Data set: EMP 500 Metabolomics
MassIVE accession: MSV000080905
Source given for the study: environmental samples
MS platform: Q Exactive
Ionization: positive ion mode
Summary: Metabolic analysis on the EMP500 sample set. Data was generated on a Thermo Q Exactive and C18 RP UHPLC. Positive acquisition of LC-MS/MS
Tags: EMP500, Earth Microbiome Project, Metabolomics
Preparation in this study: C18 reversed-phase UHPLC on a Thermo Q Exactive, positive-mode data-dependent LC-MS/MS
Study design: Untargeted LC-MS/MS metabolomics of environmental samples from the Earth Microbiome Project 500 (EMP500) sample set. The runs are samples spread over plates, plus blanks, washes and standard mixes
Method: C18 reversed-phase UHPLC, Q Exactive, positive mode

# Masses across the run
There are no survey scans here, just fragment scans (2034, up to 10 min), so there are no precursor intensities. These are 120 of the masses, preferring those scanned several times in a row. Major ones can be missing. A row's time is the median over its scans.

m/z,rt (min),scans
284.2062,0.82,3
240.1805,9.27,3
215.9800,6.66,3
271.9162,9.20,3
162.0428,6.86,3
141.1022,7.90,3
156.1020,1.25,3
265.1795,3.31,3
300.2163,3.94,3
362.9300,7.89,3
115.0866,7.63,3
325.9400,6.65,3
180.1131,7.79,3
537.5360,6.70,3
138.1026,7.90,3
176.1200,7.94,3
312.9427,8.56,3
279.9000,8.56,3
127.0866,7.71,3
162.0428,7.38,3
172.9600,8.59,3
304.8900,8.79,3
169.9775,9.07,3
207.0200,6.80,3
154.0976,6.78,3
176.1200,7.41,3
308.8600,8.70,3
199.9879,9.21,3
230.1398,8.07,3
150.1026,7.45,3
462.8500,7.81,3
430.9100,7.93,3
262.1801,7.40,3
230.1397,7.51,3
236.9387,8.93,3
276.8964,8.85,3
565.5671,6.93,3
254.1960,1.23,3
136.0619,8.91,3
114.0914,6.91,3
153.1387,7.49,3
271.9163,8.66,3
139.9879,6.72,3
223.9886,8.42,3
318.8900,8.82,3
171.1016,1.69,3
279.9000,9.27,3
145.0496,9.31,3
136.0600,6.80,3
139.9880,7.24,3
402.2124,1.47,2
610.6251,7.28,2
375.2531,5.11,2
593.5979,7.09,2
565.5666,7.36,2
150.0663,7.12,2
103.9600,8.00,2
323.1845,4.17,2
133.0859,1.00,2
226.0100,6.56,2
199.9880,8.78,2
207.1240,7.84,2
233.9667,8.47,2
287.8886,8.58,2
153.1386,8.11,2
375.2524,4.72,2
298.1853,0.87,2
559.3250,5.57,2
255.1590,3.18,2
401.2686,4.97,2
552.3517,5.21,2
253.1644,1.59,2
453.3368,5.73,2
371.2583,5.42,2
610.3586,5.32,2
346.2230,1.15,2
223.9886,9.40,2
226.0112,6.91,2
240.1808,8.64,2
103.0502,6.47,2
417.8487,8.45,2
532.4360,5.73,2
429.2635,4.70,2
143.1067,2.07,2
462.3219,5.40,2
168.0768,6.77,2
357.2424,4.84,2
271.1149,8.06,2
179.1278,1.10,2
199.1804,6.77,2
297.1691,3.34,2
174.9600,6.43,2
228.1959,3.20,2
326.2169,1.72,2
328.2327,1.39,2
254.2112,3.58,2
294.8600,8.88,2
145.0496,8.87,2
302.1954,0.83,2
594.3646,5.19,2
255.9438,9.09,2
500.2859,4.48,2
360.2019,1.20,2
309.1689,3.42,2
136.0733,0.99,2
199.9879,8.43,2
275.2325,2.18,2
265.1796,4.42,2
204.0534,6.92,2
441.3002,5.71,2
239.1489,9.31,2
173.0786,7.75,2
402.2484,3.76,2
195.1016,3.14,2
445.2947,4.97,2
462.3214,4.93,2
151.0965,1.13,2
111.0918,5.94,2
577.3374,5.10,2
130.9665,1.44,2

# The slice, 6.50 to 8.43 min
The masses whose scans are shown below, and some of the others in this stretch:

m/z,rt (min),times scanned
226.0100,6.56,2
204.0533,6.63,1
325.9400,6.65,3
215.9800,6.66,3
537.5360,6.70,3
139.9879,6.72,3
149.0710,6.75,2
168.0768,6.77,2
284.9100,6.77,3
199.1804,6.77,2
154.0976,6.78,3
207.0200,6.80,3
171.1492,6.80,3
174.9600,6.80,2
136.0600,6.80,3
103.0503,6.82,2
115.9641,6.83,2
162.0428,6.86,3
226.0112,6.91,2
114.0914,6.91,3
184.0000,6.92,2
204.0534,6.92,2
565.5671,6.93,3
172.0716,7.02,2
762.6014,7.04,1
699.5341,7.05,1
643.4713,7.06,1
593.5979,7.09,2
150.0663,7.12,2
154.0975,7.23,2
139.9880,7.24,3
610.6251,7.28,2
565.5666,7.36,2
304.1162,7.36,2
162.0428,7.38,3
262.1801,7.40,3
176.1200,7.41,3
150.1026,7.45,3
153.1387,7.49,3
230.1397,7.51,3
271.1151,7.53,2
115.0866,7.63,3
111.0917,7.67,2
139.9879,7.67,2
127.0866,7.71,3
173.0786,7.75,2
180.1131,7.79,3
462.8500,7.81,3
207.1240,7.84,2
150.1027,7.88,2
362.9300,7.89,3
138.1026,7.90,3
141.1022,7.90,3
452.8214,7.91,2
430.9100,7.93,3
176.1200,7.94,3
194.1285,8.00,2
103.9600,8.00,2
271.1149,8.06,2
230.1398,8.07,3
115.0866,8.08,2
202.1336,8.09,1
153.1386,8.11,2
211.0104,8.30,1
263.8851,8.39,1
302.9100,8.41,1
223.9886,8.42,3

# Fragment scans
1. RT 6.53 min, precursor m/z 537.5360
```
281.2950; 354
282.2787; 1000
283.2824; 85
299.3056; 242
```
[M+H]+ of C34H68N2O2; a weak lead is N-[2-(hexadecanoylamino)ethyl]hexadecanamide, CCCCCCCCCCCCCCCC(=O)NCCNC(=O)CCCCCCCCCCCCCCC or something close to it. (p = 0.68). Likely class: Fatty Acyls.
Assigned peaks:
  281.2950: C18H37N2+
  282.2787: C18H36NO+
  299.3056: C18H39N2O+

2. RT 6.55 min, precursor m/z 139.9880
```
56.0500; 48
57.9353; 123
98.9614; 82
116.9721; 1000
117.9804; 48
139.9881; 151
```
Reads as inorganic or metal-containing ion. (p = 0.80)

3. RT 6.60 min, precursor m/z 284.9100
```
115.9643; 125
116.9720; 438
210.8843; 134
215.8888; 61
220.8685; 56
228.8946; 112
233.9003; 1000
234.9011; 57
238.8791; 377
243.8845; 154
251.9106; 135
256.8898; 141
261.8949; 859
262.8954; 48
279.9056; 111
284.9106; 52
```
Reads as inorganic or metal-containing ion. (p = 0.80)

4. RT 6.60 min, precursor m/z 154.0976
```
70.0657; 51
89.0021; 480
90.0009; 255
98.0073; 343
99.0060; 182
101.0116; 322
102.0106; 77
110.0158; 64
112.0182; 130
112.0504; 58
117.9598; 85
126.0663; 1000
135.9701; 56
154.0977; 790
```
Likely formula C7H11N3O ([M+H]+, ion C7H12N3O+).

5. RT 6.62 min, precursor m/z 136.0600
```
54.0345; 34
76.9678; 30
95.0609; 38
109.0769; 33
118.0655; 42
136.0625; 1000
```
Ion formula probably C5H6N5+.

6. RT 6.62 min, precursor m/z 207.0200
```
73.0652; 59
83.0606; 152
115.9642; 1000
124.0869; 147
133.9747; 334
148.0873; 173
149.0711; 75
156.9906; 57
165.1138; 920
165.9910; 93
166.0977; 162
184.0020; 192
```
Unassigned.

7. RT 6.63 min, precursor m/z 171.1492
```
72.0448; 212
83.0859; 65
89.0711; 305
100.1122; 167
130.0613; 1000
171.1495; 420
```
Likely formula C9H18N2O ([M+H]+, ion C9H19N2O+).

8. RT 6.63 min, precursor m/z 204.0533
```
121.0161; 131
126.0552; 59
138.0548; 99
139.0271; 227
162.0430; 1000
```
Likely formula C8H11N3O ([M+K]+, ion C8H11KN3O+). (p = 0.89). Likely class: Organonitrogen compounds. Another ion of the same compound would help confirm this.
Assigned peaks:
  121.0161: C4H6KN2+ (C4H5NO lost)
  139.0271: C4H8KN2O+ (C4H3N lost)
  162.0430: C6H9KN3+ (C2H2O lost)

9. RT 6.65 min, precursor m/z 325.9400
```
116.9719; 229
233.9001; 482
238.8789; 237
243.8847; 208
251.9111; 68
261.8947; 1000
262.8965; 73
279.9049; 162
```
Reads as inorganic or metal-containing ion. (p = 0.80)

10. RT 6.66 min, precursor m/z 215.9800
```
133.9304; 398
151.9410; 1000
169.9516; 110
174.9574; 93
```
Reads as inorganic or metal-containing ion. (p = 0.80)

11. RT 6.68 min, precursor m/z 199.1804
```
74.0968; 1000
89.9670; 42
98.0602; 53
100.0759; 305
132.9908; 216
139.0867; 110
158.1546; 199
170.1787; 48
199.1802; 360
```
Likely formula C11H22N2O ([M+H]+, ion C11H23N2O+). (p = 0.84).
Chance of each structure for C11H22N2O [M+H]+:
  3-cyclohexyl-1,1-diethylurea, CCN(CC)C(=O)NC1CCCCC1 0.36
  none of these 0.64
Assigned peaks:
  74.0968: C4H12N+
  98.0602: C5H8NO+
  100.0759: C5H10NO+ (C6H13N lost)
  158.1546: C9H20NO+ (C2H3N lost)
  199.1802: C11H23N2O+ precursor

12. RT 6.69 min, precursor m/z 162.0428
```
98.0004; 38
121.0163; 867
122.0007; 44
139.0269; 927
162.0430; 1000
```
Likely calcium adduct ion: CaC2H10N4O2+. (p = 0.67)

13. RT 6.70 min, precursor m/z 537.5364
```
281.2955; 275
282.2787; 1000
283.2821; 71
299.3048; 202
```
[M+H]+ of C34H68N2O2; a weak lead is N-[2-(hexadecanoylamino)ethyl]hexadecanamide, CCCCCCCCCCCCCCCC(=O)NCCNC(=O)CCCCCCCCCCCCCCC or something close to it. (p = 0.68). Likely class: Fatty Acyls.
Assigned peaks:
  281.2955: C18H37N2+
  282.2787: C18H36NO+
  299.3048: C18H39N2O+

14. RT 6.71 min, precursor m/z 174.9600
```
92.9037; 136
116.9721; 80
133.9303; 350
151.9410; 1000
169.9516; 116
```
Reads as inorganic or metal-containing ion. (p = 0.80)

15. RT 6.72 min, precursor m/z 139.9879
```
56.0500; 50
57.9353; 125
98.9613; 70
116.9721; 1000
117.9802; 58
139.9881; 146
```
Reads as inorganic or metal-containing ion. (p = 0.80)

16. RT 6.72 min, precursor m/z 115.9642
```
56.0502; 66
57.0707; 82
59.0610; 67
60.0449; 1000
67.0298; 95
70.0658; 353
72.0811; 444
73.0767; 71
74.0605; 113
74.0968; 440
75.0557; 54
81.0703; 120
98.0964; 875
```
No annotation.

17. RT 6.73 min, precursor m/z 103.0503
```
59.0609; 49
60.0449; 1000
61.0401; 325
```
[M+H]+ of C3H6N2O2, probably Acetylurea, CC(=O)NC(N)=O. (p = 0.80).
Chance of each structure for C3H6N2O2 [M+H]+:
  Acetylurea, CC(=O)NC(N)=O 0.80
  none of these 0.20
Assigned peaks:
  59.0609: C2H7N2+ (CO2 lost)
  60.0449: C2H6NO+ (HNCO lost)

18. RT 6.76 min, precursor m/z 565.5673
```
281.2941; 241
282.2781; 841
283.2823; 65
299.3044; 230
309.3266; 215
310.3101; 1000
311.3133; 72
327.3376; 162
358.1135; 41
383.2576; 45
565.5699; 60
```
Likely N-[2-(hexadecanoylamino)ethyl]octadecanamide, CCCCCCCCCCCCCCCCCC(=O)NCCNC(=O)CCCCCCCCCCCCCCC or a close isomer (C36H72N2O2, [M+H]+). (p = 0.73). Likely class: Fatty Acyls.
Assigned peaks:
  281.2941: C18H37N2+
  282.2781: C18H36NO+
  299.3044: C18H39N2O+
  309.3266: C20H41N2+
  310.3101: C20H40NO+
  327.3376: C20H43N2O+
  565.5699: C36H73N2O2+ precursor

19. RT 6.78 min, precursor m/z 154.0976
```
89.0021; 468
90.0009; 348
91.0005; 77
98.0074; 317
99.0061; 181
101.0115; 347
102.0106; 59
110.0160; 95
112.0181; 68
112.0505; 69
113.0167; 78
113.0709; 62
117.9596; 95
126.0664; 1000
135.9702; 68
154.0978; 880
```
Likely formula C7H11N3O ([M+H]+, ion C7H12N3O+).

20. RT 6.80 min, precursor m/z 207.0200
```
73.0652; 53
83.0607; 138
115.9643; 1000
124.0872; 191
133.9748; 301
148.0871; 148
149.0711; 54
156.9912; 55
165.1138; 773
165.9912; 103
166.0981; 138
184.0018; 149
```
Unassigned.

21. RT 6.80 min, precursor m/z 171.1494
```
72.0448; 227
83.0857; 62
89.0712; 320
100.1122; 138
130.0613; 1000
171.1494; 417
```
Likely formula C9H18N2O ([M+H]+, ion C9H19N2O+).

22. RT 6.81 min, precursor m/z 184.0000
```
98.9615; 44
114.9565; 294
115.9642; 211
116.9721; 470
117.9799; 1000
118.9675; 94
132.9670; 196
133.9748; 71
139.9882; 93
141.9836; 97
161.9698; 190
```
Reads as inorganic or metal-containing ion. (p = 0.80)

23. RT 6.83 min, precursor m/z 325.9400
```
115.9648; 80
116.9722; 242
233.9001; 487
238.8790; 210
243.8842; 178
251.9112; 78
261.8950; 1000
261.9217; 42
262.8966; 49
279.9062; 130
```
Reads as inorganic or metal-containing ion. (p = 0.80)

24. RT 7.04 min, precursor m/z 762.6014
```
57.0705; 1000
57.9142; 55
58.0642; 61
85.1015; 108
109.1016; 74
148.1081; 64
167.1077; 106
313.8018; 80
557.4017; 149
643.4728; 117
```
Ion formula probably C42H85NO8P+. (p = 0.75).
Assigned peaks:
  57.0705: C4H9+
  58.0642: C3H8N+
  85.1015: C6H13+
  109.1016: C8H13+
  167.1077: C10H15O2+

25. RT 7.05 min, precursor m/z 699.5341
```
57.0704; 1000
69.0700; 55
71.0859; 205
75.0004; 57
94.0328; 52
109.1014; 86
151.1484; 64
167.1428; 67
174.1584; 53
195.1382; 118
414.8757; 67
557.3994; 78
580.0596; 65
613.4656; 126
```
Fragments with one fitting formula: 151.1484 C11H19+, 109.1014 C8H13+, 71.0859 C5H11+, 69.0700 C5H9+, 57.0704 C4H9+.

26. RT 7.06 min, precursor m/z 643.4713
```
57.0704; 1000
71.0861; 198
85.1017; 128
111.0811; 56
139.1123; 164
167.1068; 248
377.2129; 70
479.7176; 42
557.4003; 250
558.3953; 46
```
Fragments with one fitting formula: 139.1123 C9H15O+, 111.0811 C7H11O+, 85.1017 C6H13+, 71.0861 C5H11+, 57.0704 C4H9+. Tentative formulas, best first: C43H63O4+ 0.35.

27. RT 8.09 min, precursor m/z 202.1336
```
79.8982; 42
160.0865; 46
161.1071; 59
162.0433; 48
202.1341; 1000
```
The ion is C12H16N3+. (p = 1.00).
Assigned peaks:
  160.0865: C9H10N3+ (C3H6 lost)
  161.1071: C10H13N2+ (C2H3N lost)
  202.1341: C12H16N3+ precursor

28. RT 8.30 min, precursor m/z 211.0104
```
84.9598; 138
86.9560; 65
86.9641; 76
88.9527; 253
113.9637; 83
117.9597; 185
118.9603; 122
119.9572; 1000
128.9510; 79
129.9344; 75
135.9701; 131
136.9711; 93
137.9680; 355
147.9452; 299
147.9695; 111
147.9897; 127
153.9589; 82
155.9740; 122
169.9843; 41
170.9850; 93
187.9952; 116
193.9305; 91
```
Reads as inorganic or metal-containing ion. (p = 0.80)

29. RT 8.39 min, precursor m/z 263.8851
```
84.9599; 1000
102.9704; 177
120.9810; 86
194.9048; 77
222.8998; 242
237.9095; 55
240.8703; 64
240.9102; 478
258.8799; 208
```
Reads as inorganic or metal-containing ion. (p = 0.65)

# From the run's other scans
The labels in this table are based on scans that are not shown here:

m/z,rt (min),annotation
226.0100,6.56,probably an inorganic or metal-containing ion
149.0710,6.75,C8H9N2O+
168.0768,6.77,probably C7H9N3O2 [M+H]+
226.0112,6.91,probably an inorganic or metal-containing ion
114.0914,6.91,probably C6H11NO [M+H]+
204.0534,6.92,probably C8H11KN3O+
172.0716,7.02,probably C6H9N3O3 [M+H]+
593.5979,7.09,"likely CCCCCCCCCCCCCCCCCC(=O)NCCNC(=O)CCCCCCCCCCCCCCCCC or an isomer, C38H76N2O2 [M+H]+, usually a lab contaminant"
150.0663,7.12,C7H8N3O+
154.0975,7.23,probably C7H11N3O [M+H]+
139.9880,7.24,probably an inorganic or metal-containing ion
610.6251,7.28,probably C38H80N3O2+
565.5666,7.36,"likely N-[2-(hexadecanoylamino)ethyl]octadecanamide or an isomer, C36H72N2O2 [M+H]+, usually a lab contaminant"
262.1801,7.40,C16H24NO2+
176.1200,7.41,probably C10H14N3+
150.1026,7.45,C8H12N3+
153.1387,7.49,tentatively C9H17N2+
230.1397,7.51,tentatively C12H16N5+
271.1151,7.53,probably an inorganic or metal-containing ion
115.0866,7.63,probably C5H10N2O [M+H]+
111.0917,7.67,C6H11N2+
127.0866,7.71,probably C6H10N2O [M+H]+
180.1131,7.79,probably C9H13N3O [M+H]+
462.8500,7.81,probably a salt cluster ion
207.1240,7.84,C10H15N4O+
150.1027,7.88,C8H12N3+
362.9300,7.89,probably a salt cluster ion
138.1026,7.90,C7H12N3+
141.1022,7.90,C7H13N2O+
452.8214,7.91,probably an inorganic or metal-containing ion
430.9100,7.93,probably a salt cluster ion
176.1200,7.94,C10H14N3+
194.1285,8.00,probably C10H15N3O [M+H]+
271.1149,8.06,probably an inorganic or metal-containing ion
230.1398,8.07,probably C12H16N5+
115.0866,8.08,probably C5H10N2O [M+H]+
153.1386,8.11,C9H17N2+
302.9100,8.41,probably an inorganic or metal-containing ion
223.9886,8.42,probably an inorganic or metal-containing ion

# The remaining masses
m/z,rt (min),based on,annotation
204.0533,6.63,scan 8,probably C8H11N3O [M+K]+
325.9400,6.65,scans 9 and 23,probably an inorganic or metal-containing ion
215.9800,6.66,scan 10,probably an inorganic or metal-containing ion
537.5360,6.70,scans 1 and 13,"tentatively N-[2-(hexadecanoylamino)ethyl]hexadecanamide or an isomer, C34H68N2O2 [M+H]+, usually a lab contaminant"
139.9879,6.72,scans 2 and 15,probably an inorganic or metal-containing ion
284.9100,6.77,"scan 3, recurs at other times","probably an inorganic or metal-containing ion (perhaps background, or a peak's tail)"
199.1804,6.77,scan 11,probably C11H22N2O [M+H]+
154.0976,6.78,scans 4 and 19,probably C7H11N3O [M+H]+
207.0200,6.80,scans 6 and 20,unlabelled
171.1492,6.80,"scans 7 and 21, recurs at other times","probably C9H18N2O [M+H]+ (perhaps background, or a peak's tail)"
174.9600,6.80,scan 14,probably an inorganic or metal-containing ion
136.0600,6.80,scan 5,tentatively C5H6N5+
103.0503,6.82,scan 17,"likely Acetylurea, C3H6N2O2 [M+H]+"
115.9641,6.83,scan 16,unlabelled
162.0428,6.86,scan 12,probably a calcium adduct ion
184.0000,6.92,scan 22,probably an inorganic or metal-containing ion
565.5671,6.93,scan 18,"likely N-[2-(hexadecanoylamino)ethyl]octadecanamide or an isomer, C36H72N2O2 [M+H]+, usually a lab contaminant"
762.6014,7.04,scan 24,tentatively C42H85NO8P+
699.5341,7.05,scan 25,unlabelled
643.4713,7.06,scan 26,unlabelled
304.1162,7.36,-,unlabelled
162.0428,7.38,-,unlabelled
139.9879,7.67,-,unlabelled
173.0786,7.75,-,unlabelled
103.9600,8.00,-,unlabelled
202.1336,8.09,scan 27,C12H16N3+
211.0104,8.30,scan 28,probably an inorganic or metal-containing ion
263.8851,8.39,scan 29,probably an inorganic or metal-containing ion